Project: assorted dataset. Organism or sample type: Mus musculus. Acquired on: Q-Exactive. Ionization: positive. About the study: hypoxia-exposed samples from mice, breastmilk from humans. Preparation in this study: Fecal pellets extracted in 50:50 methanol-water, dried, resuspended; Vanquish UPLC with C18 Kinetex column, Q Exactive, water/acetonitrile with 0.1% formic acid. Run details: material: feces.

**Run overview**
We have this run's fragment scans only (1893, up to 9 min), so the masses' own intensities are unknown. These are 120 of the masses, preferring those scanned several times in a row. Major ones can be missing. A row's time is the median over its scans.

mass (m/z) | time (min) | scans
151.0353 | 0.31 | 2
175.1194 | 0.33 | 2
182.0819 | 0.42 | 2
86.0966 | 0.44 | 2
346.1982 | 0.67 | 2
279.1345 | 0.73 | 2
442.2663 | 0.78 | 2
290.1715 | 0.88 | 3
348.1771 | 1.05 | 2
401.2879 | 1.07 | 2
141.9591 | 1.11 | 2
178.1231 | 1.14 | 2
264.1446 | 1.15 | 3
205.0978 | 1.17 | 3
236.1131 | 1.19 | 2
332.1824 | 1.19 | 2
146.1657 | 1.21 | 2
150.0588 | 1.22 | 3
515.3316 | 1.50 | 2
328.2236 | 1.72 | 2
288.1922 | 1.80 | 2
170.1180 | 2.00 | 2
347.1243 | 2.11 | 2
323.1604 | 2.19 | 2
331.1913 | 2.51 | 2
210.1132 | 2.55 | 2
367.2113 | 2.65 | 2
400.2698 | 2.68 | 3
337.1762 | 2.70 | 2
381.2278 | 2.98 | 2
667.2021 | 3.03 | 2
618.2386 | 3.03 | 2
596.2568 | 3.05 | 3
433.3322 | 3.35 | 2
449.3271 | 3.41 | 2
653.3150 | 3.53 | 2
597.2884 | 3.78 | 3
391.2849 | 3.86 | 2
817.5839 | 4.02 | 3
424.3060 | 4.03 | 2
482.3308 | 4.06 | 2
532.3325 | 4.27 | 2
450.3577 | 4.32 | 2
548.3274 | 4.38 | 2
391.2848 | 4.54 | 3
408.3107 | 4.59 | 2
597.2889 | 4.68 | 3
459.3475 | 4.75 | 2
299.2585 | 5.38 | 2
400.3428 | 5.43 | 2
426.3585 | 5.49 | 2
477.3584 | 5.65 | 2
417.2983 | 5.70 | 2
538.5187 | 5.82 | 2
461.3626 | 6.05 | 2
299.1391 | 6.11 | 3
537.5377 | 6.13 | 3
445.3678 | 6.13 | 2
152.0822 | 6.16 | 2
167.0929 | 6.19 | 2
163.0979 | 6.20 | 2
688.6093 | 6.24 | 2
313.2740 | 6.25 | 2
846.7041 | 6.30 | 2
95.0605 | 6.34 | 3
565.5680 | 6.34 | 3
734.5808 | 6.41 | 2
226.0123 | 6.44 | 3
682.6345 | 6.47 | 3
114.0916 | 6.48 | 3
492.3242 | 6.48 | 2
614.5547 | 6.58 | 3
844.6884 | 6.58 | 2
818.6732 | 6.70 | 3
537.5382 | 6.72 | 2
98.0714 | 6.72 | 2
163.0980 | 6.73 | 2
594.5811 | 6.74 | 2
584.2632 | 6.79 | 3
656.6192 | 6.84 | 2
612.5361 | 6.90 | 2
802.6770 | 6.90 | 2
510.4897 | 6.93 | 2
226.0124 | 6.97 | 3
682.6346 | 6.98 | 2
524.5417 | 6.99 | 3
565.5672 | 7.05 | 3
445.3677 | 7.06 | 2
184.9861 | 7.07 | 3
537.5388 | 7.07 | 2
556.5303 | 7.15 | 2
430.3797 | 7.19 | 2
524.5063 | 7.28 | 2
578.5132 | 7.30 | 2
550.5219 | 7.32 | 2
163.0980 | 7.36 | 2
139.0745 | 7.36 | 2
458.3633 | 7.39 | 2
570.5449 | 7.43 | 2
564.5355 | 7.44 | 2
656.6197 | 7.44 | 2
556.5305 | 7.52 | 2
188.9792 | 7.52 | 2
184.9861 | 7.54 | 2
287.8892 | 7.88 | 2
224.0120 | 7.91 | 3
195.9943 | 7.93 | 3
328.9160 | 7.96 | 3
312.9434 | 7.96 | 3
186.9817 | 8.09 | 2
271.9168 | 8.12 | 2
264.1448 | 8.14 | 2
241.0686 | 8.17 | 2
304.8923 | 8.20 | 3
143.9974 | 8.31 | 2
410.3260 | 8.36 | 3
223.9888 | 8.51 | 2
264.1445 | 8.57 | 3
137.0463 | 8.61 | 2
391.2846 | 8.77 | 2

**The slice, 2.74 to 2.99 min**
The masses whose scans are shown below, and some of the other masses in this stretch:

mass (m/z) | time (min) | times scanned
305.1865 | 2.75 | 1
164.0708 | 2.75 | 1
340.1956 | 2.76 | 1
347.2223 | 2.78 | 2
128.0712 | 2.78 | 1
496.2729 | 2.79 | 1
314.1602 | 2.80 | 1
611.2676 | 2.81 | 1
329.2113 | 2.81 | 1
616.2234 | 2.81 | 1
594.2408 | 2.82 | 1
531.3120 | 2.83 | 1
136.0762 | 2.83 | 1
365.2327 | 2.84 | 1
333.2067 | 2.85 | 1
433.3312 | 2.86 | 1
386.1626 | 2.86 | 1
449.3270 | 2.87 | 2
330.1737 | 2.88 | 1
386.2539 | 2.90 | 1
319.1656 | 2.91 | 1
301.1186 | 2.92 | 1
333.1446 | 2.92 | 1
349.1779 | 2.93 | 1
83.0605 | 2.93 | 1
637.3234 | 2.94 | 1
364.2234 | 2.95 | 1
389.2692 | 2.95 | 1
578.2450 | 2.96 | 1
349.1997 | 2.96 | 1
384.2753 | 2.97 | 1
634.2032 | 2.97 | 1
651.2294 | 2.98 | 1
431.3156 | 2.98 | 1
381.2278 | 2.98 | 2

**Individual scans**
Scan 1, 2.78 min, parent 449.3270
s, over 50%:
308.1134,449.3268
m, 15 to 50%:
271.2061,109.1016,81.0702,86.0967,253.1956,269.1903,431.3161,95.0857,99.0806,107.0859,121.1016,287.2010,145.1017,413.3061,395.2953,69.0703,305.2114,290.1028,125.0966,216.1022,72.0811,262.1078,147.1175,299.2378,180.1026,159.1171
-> Neutral losses: H2O to 431.3161, 2 H2O to 413.3061, 3 H2O to 395.2953. Low-mass fragments fit 109.1016 C8H13+, 99.0806 C6H11O+, 95.0857 C7H11+, 86.0967 C5H12N+, 81.0702 C6H9+. Commonly read as 86.0967 (leucine or isoleucine immonium), though other structures fit.

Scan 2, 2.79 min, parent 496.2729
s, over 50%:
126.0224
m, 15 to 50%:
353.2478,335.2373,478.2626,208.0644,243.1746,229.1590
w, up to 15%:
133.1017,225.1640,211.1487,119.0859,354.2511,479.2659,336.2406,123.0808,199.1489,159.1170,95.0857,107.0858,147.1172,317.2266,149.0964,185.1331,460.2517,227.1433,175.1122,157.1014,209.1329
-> Ion C26H42NO6S+, likely [M+H]+ of C26H41NO6S; structure open. (p = 0.81). Class: Steroids and steroid derivatives.
Possible structures for C26H41NO6S [M+H]+ (probability):
- CC(CCC(=O)NCCS(=O)(=O)O)C1CCC2C3CCC4CC(=O)CCC4(C)C3=CC(O)C12C (in silico), p=12%
- CC(CCC(=O)NCCS(=O)(=O)O)C1CCC2C3CC(O)C4=CC(=O)CCC4(C)C3CCC12C (in silico), p=4%
- not listed, p=84%

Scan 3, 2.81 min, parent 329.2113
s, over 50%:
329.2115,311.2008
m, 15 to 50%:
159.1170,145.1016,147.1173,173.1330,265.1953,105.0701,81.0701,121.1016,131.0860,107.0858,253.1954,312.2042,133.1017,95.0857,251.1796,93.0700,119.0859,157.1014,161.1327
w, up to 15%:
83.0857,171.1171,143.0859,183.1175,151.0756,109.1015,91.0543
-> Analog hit: Gitoxigenin | CC12CCC(O)CC1CCC1C2CCC2(C)C(C3=CC(=O)OC3)C(O)CC12O | [M+H-H2O]+ | delta -44.0262 | -C2H4O. Ion formula C21H29O3+. The scaffold is a hypothesis.

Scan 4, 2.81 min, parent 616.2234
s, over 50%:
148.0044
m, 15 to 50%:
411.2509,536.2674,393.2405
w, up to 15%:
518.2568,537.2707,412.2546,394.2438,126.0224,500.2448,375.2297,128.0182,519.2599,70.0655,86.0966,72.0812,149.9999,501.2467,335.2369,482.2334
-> Ion C26H43NNaO10S2+, likely [M+Na]+ of C26H43NO10S2; structure open. (p = 0.99). Class: Steroids and steroid derivatives.
Possible structures for C26H43NO10S2 [M+Na]+ (probability):
- CC(CCC(=O)NCCS(=O)(=O)O)C1CCC2C3C(=O)CC4CC(OS(=O)(=O)O)CCC4(C)C3CC(O)C12C (in silico), p=7%
- CC(CCC(=O)NCCS(=O)(=O)O)C1CCC2C3C(OS(=O)(=O)O)CC4CC(=O)CCC4(C)C3CC(O)C12C (in silico), p=4%
- not listed, p=89%

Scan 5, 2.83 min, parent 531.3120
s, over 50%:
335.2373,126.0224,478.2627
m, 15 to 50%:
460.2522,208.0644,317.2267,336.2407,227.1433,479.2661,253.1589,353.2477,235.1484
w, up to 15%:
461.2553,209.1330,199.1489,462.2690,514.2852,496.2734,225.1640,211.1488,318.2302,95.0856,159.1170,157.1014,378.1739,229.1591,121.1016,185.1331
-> Ion C26H47N2O7S+, likely [M+NH4]+ of C26H43NO7S; structure open. (p = 0.96). Class: Steroids and steroid derivatives.
Possible structures for C26H43NO7S [M+NH4]+ (probability):
- 7-oxo-taurodeoxycholate, CC(CCC(=O)NCCS(=O)(=O)O)C1CCC2C3C(=O)CC4CC(O)CCC4(C)C3CC(O)C12C, p=44%
- not listed, p=56%

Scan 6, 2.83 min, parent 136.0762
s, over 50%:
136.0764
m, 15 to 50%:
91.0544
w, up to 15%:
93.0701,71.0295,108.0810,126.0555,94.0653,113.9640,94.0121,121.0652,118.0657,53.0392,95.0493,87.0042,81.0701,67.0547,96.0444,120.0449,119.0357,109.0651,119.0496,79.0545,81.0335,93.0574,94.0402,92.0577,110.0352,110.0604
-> The ion is C8H10NO+. (p = 1.00)

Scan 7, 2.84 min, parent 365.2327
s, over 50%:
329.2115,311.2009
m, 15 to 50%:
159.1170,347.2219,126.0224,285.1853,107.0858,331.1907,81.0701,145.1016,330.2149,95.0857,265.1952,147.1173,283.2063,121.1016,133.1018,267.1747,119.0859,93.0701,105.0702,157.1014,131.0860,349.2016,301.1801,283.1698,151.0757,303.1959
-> Ion C21H33O5+, likely [M+H]+ of C21H32O5; structure open. (p = 0.82).
Possible structures for C21H32O5 [M+H]+ (probability):
- 18-Hydroxy-11-dehydrotetrahydrocorticosterone, CC12CCC(O)CC1CCC1C2C(=O)CC2(CO)C(C(=O)CO)CCC12, p=28%
- Tetrahydroaldosterone, CC12CCC(O)CC1CCC1C2C2CC3(C(O)O2)C(C(=O)CO)CCC13, p=11%
- Tetrahydrocortisone, CC12CCC(O)CC1CCC1C2C(=O)CC2(C)C1CCC2(O)C(=O)CO, p=9%
- CC1(O)OC(=O)C23CCC4C(CCC5CC(O)CCC54C)C2(O)CCC13, p=3%
- not listed, p=49%

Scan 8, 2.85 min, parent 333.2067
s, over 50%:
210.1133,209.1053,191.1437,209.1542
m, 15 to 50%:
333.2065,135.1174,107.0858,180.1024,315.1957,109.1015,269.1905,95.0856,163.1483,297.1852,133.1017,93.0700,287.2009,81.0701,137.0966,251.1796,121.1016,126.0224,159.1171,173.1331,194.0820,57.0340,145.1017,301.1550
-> The ion is C20H29O4+. (p = 1.00)

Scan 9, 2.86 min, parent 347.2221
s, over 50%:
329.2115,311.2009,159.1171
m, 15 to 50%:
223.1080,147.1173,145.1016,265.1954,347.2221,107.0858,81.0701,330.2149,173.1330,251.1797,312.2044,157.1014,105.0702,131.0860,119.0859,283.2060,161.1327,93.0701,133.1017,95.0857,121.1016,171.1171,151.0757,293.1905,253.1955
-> Elutes with scan 7, and the two masses fit one molecule, C21H32O5, as [M+H]+ there and [M+H-H2O]+ here. That would make the ion C21H31O4+.

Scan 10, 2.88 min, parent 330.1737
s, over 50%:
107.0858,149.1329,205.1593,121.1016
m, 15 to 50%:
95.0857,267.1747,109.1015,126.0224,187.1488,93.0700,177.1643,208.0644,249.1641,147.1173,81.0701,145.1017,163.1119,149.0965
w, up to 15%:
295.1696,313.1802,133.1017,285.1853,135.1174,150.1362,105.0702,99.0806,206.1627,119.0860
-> Ion C16H28NO4S+; neutral C16H27NO4S, RDBE 4; structure open.

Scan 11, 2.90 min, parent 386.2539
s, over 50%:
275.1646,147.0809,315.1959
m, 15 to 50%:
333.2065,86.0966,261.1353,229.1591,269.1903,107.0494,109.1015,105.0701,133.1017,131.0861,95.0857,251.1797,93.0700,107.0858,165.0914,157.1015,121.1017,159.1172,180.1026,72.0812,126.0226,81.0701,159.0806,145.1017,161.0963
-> Best ion formula, uncertain: C20H36NO6+. (p = 0.81)

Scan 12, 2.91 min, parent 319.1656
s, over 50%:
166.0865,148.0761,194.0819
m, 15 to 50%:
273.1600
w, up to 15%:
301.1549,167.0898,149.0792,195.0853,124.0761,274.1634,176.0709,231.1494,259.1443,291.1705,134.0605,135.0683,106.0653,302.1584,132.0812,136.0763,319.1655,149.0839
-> The ion is C17H23N2O4+. (p = 0.99)

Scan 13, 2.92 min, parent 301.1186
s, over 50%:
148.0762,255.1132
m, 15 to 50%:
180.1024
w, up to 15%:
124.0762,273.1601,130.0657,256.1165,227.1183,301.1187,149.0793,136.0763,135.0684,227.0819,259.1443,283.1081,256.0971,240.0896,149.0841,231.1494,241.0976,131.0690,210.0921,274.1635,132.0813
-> The ion is C16H17N2O4+. (p = 0.94)

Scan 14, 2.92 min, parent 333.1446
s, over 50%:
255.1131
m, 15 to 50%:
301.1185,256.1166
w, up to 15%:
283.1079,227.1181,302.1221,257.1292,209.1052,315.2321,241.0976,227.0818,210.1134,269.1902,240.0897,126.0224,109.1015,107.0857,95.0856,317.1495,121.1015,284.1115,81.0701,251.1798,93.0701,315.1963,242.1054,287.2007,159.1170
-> Ion C17H21N2O5+, likely [M+H]+ of C17H20N2O5; structure open. (p = 0.93)

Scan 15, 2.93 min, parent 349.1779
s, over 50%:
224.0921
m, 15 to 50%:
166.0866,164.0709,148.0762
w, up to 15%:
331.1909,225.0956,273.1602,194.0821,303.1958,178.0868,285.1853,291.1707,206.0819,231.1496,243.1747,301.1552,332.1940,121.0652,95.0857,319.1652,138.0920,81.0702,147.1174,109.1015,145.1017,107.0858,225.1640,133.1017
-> Best ion formula, uncertain: C18H25N2O5+. (p = 0.65)

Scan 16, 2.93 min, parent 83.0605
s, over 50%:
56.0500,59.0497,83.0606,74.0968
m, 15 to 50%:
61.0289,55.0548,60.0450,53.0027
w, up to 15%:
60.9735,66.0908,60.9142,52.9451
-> Tentatively Fomepizole, Cc1cn[nH]c1 (C4H6N2, [M+H]+). Much of the strong signal is not assigned to this ion.

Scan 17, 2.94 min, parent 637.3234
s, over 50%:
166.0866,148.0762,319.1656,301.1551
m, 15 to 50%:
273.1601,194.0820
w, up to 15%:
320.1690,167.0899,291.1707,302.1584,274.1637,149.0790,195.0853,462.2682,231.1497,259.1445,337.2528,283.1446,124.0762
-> Best ion formula, uncertain: C34H45N4O8+. (p = 0.51)

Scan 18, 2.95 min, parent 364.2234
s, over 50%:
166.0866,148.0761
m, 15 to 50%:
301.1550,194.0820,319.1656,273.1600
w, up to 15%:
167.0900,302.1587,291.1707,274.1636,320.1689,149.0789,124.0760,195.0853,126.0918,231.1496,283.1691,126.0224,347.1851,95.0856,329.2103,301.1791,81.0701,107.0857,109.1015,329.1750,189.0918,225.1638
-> Best ion formula, uncertain: C19H30N3O4+. This scan alone may not settle the call. (p = 0.84)

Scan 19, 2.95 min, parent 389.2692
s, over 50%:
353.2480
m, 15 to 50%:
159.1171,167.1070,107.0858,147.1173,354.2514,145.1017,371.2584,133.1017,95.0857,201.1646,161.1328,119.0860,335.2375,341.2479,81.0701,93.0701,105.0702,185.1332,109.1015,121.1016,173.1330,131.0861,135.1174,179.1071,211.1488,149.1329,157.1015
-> The ion is C24H37O4+. (p = 1.00) Class: Steroids and steroid derivatives.

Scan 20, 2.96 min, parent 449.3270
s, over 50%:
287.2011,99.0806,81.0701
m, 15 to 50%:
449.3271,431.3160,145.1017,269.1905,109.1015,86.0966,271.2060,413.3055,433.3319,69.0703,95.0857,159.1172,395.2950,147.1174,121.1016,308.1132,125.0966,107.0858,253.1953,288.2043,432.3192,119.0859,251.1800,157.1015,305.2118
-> Neutral losses: H2O to 431.3160, 2 H2O to 413.3055, 3 H2O to 395.2950. Low-mass fragments fit 145.1017 C11H13+, 109.1015 C8H13+, 99.0806 C6H11O+, 86.0966 C5H12N+, 81.0701 C6H9+. Commonly read as 86.0966 (leucine or isoleucine immonium), though other structures fit.

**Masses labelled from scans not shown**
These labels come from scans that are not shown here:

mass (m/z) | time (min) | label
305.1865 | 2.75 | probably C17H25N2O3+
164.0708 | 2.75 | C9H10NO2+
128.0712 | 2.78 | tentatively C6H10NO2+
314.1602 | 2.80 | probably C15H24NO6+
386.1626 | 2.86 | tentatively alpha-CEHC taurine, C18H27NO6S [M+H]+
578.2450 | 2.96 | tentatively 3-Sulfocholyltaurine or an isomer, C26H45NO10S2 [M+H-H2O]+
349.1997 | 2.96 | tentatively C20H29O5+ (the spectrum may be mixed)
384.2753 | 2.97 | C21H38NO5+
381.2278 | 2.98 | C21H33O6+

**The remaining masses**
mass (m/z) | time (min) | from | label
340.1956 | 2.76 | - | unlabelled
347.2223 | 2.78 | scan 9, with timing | probably [M+H-H2O]+ of the molecule that gives 365.2327 (C21H32O5)
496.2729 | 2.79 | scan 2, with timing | probably [M+H-H2O]+ of the molecule that gives 531.3120 (C26H43NO7S)
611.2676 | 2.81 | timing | probably [M+NH4]+ of the molecule that gives 616.2234 (C26H43NO10S2)
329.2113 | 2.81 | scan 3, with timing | probably [M+H-2H2O]+ of the molecule that gives 365.2327 (C21H32O5)
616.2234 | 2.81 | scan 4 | probably C26H43NO10S2 [M+Na]+
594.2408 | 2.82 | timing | probably [M+H]+ of the molecule that gives 616.2234 (C26H43NO10S2)
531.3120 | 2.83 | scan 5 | probably C26H43NO7S [M+NH4]+
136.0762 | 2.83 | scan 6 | C8H10NO+
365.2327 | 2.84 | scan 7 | probably C21H32O5 [M+H]+
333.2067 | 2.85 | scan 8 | C20H29O4+
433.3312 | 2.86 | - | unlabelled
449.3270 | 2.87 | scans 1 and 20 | unlabelled
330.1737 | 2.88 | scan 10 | C16H28NO4S+
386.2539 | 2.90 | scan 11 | tentatively C20H36NO6+
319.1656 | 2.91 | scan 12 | C17H23N2O4+
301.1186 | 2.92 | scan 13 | C16H17N2O4+
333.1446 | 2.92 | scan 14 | probably C17H20N2O5 [M+H]+
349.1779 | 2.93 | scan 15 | tentatively C18H25N2O5+
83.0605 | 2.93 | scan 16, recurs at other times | tentatively Fomepizole, C4H6N2 [M+H]+ (the spectrum may be mixed) (perhaps background, or a peak's tail)
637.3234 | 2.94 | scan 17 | tentatively C34H45N4O8+
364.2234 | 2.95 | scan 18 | tentatively C19H30N3O4+
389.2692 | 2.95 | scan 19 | C24H37O4+
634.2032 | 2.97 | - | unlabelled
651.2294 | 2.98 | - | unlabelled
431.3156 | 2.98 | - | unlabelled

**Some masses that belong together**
- At 2.81 min, 3 masses probably come from one molecule, C26H43NO10S2: 616.2234 [M+Na]+, 594.2408 [M+H]+ and 611.2676 [M+NH4]+.
- At 2.83 min, 2 masses probably come from one molecule, C26H43NO7S: 531.3120 [M+NH4]+ and 496.2729 [M+H-H2O]+.
- At 2.84 min, 3 masses probably come from one molecule, C21H32O5: 365.2327 [M+H]+, 347.2223 [M+H-H2O]+ and 329.2113 [M+H-2H2O]+.